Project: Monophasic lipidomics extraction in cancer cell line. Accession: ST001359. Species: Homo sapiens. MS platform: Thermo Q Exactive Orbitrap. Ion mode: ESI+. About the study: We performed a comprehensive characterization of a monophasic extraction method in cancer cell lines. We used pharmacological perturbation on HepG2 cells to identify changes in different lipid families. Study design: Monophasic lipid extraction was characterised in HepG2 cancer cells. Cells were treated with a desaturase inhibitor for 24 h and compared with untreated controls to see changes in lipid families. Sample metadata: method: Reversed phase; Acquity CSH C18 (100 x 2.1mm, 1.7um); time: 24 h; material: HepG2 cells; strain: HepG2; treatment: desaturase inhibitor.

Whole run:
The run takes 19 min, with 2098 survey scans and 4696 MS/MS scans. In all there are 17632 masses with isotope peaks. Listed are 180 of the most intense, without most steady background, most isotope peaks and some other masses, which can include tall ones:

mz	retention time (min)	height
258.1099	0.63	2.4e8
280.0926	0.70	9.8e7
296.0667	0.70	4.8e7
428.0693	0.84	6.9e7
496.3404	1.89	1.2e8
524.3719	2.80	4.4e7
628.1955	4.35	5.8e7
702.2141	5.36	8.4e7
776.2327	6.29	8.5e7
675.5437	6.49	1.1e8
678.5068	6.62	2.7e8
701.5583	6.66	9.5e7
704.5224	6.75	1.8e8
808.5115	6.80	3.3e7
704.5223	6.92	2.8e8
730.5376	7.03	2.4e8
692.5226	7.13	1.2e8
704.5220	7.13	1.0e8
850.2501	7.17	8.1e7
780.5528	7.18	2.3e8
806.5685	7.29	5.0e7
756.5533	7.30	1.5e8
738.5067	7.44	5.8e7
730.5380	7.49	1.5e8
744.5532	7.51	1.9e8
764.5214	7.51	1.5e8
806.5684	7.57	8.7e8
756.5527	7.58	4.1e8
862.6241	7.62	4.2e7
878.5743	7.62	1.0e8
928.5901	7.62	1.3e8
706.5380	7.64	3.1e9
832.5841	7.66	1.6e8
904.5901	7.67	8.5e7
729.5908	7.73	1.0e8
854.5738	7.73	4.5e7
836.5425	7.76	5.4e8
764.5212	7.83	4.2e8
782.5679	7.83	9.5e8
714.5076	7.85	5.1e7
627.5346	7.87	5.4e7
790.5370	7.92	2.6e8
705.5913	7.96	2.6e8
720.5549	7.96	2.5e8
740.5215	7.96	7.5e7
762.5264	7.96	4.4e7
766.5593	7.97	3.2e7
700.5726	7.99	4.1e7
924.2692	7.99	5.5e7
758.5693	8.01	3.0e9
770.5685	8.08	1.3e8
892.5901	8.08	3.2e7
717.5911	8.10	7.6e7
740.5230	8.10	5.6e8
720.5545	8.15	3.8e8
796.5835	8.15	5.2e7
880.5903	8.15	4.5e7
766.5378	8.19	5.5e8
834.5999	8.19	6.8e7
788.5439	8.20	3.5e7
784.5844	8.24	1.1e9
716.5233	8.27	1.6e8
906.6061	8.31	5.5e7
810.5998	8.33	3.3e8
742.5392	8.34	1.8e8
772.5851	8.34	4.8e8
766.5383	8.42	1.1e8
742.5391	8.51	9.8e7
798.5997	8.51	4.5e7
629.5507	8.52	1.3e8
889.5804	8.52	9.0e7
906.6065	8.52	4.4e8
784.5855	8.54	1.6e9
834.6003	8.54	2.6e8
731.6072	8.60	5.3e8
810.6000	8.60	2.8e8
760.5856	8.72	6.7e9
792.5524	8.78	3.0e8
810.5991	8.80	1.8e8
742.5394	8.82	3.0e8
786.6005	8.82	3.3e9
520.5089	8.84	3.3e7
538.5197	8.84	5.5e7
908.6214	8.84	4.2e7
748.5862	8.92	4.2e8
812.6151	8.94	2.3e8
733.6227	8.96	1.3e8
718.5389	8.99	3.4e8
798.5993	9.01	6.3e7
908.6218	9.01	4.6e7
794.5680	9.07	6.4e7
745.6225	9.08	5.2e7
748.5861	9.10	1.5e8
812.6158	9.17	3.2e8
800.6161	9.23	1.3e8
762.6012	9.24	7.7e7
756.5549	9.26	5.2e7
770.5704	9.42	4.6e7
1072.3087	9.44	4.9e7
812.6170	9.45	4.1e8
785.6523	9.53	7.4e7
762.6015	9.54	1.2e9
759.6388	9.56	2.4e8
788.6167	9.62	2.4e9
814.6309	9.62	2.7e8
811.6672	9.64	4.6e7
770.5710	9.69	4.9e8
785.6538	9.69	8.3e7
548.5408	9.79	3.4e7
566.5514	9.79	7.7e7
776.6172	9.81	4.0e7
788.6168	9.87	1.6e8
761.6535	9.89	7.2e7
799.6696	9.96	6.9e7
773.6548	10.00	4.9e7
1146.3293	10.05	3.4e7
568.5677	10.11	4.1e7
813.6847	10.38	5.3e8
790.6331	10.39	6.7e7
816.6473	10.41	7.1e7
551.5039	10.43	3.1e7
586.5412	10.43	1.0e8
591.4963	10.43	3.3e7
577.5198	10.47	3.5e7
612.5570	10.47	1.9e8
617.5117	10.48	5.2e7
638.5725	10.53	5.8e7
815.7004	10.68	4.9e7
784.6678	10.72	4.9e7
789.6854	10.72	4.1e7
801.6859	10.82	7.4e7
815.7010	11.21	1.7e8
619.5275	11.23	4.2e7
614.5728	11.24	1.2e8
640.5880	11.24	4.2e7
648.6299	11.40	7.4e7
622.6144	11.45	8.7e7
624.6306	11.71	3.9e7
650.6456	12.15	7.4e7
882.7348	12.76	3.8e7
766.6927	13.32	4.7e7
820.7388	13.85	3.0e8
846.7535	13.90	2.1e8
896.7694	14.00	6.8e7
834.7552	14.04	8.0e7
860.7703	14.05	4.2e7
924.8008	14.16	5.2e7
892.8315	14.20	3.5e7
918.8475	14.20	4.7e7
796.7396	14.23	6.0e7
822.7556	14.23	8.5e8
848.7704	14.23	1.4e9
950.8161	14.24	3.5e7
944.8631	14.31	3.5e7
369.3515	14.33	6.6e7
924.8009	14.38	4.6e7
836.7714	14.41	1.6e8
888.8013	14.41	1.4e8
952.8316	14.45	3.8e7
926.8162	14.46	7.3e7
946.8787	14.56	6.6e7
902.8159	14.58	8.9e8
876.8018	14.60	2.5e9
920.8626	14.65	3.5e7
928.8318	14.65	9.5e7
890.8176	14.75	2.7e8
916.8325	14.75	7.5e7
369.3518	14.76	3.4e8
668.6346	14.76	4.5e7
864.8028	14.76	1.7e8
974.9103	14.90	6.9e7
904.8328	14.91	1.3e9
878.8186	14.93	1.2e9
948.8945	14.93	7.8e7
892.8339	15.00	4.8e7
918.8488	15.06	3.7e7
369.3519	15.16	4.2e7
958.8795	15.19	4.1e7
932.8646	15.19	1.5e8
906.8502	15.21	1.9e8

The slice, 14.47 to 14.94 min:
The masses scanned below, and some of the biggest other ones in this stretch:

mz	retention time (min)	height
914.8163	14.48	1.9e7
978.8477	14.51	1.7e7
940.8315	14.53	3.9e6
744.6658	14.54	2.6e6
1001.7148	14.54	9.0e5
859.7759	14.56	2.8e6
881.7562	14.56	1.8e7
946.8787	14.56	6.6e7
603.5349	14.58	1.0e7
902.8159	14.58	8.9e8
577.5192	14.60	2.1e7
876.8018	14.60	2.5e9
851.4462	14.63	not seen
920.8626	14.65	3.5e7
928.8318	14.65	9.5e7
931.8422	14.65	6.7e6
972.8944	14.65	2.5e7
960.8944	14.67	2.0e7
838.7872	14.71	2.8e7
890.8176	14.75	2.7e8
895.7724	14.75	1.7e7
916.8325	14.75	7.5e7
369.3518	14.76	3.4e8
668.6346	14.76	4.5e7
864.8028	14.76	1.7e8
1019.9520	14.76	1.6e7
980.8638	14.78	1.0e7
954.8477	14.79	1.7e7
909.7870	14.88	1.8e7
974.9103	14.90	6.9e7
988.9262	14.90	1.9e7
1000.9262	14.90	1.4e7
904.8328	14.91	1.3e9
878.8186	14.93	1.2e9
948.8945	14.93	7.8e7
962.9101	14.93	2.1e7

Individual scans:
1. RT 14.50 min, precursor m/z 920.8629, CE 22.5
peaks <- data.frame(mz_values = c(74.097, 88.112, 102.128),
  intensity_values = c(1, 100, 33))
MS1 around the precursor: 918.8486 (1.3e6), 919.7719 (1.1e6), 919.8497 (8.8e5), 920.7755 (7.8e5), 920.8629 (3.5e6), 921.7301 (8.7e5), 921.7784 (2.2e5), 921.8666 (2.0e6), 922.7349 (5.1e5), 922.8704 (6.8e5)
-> Best ion formula, uncertain: C58H114NO6+.

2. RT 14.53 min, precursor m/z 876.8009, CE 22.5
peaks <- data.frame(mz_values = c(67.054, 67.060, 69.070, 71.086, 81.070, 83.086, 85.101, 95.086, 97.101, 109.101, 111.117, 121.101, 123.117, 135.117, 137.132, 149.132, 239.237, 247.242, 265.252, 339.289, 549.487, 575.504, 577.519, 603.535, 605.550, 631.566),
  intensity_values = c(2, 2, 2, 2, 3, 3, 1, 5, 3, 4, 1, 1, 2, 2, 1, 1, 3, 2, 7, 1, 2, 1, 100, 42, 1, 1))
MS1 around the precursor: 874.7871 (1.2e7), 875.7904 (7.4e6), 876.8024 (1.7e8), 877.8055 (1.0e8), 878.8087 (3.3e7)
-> Lipid: TG 52:2 (C55H102O6, [M+NH4]+). Only the total of carbons and double bonds is known.
Annotated peaks: 603.535: C39H71O4+; 577.519: C37H69O4+; 265.252: C18H33O+; 95.086: C7H11+

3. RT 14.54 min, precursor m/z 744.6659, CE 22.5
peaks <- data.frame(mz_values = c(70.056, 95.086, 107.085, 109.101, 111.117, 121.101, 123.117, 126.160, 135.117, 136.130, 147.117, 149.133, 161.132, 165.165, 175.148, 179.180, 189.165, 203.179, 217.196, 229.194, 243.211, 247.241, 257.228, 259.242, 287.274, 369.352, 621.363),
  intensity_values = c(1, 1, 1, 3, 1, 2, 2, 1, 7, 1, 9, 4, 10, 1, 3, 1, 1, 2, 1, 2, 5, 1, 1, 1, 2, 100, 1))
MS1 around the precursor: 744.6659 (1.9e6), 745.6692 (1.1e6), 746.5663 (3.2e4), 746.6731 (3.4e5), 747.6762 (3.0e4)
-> Level 3: CE 24:5 | C51H82O2 | [M+NH4]+. The chain is known only by its carbons and double bonds.
Annotated peaks: 369.352: C27H45+; 243.211: C18H27+; 161.132: C12H17+; 147.117: C11H15+; 135.117: C10H15+

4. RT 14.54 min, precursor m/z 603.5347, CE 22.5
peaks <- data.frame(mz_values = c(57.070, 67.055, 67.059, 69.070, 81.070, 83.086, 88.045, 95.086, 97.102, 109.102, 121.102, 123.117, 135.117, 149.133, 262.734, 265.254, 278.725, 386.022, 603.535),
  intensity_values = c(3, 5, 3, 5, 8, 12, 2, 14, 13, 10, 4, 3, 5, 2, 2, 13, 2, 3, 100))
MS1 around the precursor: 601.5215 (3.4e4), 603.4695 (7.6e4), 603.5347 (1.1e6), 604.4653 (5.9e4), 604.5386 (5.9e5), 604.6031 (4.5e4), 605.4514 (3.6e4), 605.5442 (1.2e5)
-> Comes out with scan 2, whose fragments include this mass, so it may be a piece broken off in the ion source. From this scan alone: The ion is C39H71O4+. Class: Glycerolipids.
Annotated peaks: 603.535: C39H71O4+ precursor; 265.254: C18H33O+; 149.133: C11H17+; 135.117: C10H15+; 123.117: C9H15+; 121.102: C9H13+; 109.102: C8H13+; 97.102: C7H13+; 95.086: C7H11+; 83.086: C6H11+; 81.070: C6H9+; 69.070: C5H9+; 67.055: C5H7+; 57.070: C4H9+

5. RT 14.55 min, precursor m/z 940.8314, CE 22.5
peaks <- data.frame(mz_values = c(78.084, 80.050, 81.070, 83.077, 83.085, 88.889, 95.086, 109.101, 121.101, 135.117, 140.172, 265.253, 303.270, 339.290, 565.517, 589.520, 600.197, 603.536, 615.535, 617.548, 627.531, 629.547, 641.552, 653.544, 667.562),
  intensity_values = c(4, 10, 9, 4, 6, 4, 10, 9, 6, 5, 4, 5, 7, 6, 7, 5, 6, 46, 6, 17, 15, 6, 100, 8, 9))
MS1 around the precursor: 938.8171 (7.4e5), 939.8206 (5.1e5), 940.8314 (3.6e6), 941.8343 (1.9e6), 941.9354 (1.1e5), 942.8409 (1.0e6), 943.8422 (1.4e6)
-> C60H110NO6+; most likely C60H106O6 as [M+NH4]+. No structure assigned. Class: Glycerolipids.
Annotated peaks: 667.562: C44H75O4+; 641.552: C42H73O4+; 629.547: C41H73O4+; 617.548: C40H73O4+; 615.535: C40H71O4+; 603.536: C39H71O4+; 589.520: C38H69O4+; 565.517: C36H69O4+; 339.290: C21H39O3+; 303.270: C21H35O+; 265.253: C18H33O+; 135.117: C10H15+; 121.101: C9H13+; 109.101: C8H13+; 95.086: C7H11+; 83.085: C6H11+; 81.070: C6H9+

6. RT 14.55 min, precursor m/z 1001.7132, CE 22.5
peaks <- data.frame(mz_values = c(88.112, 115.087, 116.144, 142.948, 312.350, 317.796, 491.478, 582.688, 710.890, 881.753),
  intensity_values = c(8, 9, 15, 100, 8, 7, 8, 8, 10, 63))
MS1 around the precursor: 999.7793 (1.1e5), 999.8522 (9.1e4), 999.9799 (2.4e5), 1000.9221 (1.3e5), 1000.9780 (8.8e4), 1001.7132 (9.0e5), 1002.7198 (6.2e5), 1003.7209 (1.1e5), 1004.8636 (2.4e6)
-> By mass alone: 116.144 C7H18N+, 115.087 C5H11N2O+, 88.112 C5H14N+.

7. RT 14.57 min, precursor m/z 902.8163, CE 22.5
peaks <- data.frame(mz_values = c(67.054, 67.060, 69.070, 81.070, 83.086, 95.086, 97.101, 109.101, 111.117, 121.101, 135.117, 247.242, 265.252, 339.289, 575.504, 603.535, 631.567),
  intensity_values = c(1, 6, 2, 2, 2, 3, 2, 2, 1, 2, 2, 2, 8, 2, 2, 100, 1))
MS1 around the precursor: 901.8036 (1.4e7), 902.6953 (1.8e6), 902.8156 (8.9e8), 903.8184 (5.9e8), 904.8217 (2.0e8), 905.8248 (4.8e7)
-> Lipid: TG 54:3 (C57H104O6, [M+NH4]+). Only the total of carbons and double bonds is known.
Annotated peaks: 603.535: C39H71O4+; 265.252: C18H33O+

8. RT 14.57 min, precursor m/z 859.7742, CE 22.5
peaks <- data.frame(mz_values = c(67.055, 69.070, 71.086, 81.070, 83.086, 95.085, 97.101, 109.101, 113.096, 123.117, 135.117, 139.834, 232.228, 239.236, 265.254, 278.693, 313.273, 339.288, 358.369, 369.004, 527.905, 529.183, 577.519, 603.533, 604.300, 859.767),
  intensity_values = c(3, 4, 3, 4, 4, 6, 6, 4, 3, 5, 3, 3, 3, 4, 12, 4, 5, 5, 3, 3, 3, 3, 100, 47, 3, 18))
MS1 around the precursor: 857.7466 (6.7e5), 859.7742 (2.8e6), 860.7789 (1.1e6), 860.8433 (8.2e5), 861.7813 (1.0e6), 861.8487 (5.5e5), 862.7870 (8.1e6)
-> C55H103O6+; most likely C55H102O6 as [M+H]+. No structure assigned. Class: Glycerolipids.
Annotated peaks: 859.767: C55H103O6+ precursor; 603.533: C39H71O4+; 577.519: C37H69O4+; 339.288: C21H39O3+; 313.273: C19H37O3+; 265.254: C18H33O+; 123.117: C9H15+; 109.101: C8H13+; 97.101: C7H13+; 95.085: C7H11+

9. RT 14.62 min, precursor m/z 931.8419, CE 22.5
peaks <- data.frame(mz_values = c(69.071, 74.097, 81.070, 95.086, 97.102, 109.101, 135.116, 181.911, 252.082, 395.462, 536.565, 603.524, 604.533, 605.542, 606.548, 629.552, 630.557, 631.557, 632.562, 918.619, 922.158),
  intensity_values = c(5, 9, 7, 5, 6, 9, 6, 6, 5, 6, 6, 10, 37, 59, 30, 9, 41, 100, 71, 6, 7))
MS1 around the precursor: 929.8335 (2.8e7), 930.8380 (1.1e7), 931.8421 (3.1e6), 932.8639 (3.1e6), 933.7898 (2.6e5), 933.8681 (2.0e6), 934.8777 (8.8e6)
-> The ion is C58H111N2O6+. This ion alone may not settle the call.
Annotated peaks: 632.562: C40H74NO4+; 631.557: C40H73NO4+•; 629.552: C41H73O4+; 606.548: C38H72NO4+; 605.542: C34H73N2O6+; 604.533: C38H70NO4+; 603.524: C38H69NO4+•; 395.462: C28H59+; 135.116: C10H15+; 109.101: C8H13+; 97.102: C7H13+; 95.086: C7H11+; 81.070: C6H9+; 74.097: C4H12N+; 69.071: C5H9+

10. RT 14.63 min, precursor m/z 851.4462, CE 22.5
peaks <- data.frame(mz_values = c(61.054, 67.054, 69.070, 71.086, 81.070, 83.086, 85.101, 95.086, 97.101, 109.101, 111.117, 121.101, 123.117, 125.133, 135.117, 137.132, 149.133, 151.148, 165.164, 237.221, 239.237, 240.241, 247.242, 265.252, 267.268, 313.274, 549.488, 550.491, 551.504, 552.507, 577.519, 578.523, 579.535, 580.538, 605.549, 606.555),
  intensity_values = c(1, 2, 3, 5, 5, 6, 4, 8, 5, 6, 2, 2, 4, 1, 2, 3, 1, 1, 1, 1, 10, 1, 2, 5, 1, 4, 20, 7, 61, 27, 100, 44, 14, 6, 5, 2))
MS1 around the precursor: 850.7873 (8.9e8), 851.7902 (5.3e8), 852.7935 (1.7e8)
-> By mass alone: 109.101 C8H13+, 95.086 C7H11+, 83.086 C6H11+, 81.070 C6H9+, 71.086 C5H11+.

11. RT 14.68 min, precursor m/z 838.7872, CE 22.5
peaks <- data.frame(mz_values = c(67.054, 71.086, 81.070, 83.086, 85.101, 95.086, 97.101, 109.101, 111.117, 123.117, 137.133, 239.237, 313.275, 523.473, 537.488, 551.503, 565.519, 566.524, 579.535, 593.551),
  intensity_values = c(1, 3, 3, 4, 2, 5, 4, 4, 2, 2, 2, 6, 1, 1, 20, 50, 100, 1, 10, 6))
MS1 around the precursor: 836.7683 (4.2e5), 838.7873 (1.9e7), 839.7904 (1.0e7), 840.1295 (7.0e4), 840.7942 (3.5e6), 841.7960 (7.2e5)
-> triacylglycerol; TG 49:0; C52H100O6; [M+NH4]+. Sum composition; the individual chains are not resolved.
Annotated peaks: 593.551: C38H73O4+; 579.535: C37H71O4+; 565.519: C36H69O4+; 551.503: C35H67O4+; 537.488: C34H65O4+; 239.237: C16H31O+; 109.101: C8H13+; 95.086: C7H11+; 83.086: C6H11+

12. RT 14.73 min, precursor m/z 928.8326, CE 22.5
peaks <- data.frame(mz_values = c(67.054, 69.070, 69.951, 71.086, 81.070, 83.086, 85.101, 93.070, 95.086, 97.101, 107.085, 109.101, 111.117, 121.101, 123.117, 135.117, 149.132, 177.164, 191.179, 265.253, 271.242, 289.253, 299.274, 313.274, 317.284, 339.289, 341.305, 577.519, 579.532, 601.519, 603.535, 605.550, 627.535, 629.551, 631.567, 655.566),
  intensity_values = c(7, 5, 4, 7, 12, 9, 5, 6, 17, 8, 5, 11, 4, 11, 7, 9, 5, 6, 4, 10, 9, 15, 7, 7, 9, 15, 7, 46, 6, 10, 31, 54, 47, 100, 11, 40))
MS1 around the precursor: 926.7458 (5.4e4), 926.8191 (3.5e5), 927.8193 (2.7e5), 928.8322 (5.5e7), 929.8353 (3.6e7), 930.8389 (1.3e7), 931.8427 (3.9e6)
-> Lipid: TG 56:4 (C59H106O6, [M+NH4]+). Sum composition; the individual chains are not resolved.
Annotated peaks: 655.566: C43H75O4+; 631.567: C41H75O4+; 629.551: C41H73O4+; 627.535: C41H71O4+; 605.550: C39H73O4+; 603.535: C39H71O4+; 601.519: C39H69O4+; 579.532: C37H71O4+; 577.519: C37H69O4+; 341.305: C21H41O3+; 339.289: C21H39O3+; 317.284: C22H37O+; 313.274: C19H37O3+; 299.274: C22H35+; 289.253: C20H33O+; 271.242: C20H31+; 265.253: C18H33O+; 191.179: C14H23+; 177.164: C13H21+; 149.132: C11H17+; 135.117: C10H15+; 123.117: C9H15+; 121.101: C9H13+; 111.117: C8H15+; 109.101: C8H13+; 107.085: C8H11+; 97.101: C7H13+; 95.086: C7H11+; 93.070: C7H9+; 85.101: C6H13+; 83.086: C6H11+; 81.070: C6H9+; 71.086: C5H11+; 69.070: C5H9+; 67.054: C5H7+

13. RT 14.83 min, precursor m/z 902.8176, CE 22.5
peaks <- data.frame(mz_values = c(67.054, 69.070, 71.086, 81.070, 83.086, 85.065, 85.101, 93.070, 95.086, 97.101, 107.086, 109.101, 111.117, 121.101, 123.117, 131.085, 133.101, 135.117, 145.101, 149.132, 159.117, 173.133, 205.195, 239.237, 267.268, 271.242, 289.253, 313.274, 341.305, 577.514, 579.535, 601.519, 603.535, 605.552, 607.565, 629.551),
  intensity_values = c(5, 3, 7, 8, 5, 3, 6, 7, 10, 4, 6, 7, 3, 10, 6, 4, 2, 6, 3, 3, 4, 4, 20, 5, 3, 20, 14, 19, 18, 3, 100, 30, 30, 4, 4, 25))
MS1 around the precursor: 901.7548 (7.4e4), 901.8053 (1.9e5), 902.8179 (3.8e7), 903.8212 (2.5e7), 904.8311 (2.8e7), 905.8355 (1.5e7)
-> Lipid: TG 54:3 (C57H104O6, [M+NH4]+). Sum composition; the individual chains are not resolved.
Annotated peaks: 629.551: C41H73O4+; 607.565: C39H75O4+; 603.535: C39H71O4+; 601.519: C39H69O4+; 579.535: C37H71O4+; 341.305: C21H41O3+; 313.274: C19H37O3+; 289.253: C20H33O+; 271.242: C20H31+; 239.237: C16H31O+; 205.195: C15H25+; 135.117: C10H15+; 123.117: C9H15+; 121.101: C9H13+; 109.101: C8H13+; 107.086: C8H11+; 97.101: C7H13+; 95.086: C7H11+; 93.070: C7H9+; 85.101: C6H13+; 83.086: C6H11+; 81.070: C6H9+; 71.086: C5H11+; 67.054: C5H7+

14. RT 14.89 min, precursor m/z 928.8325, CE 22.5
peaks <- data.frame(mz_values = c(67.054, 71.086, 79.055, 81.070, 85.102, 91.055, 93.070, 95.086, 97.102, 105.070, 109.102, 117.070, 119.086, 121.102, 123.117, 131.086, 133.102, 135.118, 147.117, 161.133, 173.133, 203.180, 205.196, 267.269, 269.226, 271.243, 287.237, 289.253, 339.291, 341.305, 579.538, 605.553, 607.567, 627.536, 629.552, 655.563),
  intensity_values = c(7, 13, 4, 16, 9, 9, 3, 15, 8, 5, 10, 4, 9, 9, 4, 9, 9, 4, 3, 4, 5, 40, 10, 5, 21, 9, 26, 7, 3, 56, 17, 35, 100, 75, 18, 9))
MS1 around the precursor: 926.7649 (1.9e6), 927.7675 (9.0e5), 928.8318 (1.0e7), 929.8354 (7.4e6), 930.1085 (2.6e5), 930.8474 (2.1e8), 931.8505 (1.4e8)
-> triacylglycerol; TG 56:4; C59H106O6; [M+NH4]+. Only the total of carbons and double bonds is known.
Annotated peaks: 655.563: C43H75O4+; 629.552: C41H73O4+; 627.536: C41H71O4+; 607.567: C39H75O4+; 605.553: C39H73O4+; 341.305: C21H41O3+; 289.253: C20H33O+; 287.237: C20H31O+; 271.243: C20H31+; 269.226: C20H29+; 267.269: C18H35O+; 205.196: C15H25+; 203.180: C15H23+; 173.133: C13H17+; 133.102: C10H13+; 131.086: C10H11+; 123.117: C9H15+; 121.102: C9H13+; 119.086: C9H11+; 109.102: C8H13+; 105.070: C8H9+; 97.102: C7H13+; 95.086: C7H11+; 91.055: C7H7+; 85.102: C6H13+; 81.070: C6H9+; 79.055: C6H7+; 71.086: C5H11+; 67.054: C5H7+

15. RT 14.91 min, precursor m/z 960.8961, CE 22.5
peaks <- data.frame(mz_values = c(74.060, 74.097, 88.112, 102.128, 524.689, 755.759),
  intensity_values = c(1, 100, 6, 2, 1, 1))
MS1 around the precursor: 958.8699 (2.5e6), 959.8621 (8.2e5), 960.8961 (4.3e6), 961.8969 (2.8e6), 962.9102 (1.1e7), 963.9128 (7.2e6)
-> The ion is C61H118NO6+. Class: Glycerolipids.

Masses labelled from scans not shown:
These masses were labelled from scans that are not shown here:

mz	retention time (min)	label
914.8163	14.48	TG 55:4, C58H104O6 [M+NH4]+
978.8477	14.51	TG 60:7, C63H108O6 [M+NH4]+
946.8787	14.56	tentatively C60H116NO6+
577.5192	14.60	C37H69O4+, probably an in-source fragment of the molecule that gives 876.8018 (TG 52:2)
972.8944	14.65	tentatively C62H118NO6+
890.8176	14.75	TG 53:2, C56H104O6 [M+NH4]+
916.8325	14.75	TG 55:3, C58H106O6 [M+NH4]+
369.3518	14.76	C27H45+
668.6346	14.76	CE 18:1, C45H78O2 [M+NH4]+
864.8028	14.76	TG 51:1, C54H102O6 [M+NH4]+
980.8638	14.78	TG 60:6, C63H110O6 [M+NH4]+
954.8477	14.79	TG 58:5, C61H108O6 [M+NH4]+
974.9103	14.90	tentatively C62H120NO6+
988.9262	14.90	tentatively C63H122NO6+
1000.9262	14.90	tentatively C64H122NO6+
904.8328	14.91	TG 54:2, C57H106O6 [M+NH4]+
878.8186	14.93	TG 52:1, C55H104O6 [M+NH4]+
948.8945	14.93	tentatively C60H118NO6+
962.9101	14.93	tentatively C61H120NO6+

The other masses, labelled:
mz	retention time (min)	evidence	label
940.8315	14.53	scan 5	probably C60H106O6 [M+NH4]+
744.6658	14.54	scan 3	CE 24:5, C51H82O2 [M+NH4]+
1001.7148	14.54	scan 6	no label
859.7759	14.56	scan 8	probably C55H102O6 [M+H]+
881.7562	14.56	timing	probably [M+Na]+ of the molecule that gives 859.7759 (C55H102O6)
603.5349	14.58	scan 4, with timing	C39H71O4+, probably an in-source fragment of the molecule that gives 876.8018 (TG 52:2)
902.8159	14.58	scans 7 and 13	TG 54:3, C57H104O6 [M+NH4]+
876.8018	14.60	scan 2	TG 52:2, C55H102O6 [M+NH4]+
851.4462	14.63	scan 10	no label
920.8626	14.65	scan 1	tentatively C58H114NO6+
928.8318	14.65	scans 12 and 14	TG 56:4, C59H106O6 [M+NH4]+
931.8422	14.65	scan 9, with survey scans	probably an isotope peak of 928.8318, and not the ion that its scan alone suggests
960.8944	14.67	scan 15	C61H118NO6+
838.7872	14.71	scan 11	TG 49:0, C52H100O6 [M+NH4]+
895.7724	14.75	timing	probably [M+Na]+ of the molecule that gives 890.8176 (TG 53:2)
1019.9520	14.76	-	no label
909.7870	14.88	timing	probably [M+Na]+ of the molecule that gives 904.8328 (TG 54:2)

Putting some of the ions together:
- At 14.56 min, 2 masses probably come from one molecule, C55H102O6: 859.7759 [M+H]+ and 881.7562 [M+Na]+.
- At 14.60 min, 3 masses probably come from one molecule, TG 52:2 (C55H102O6): 876.8018 [M+NH4]+, 577.5192 fragment and 603.5349 fragment.
- At 14.75 min, 2 masses probably come from one molecule, TG 53:2 (C56H104O6): 890.8176 [M+NH4]+ and 895.7724 [M+Na]+.
- At 14.91 min, 2 masses probably come from one molecule, TG 54:2 (C57H106O6): 904.8328 [M+NH4]+ and 909.7870 [M+Na]+.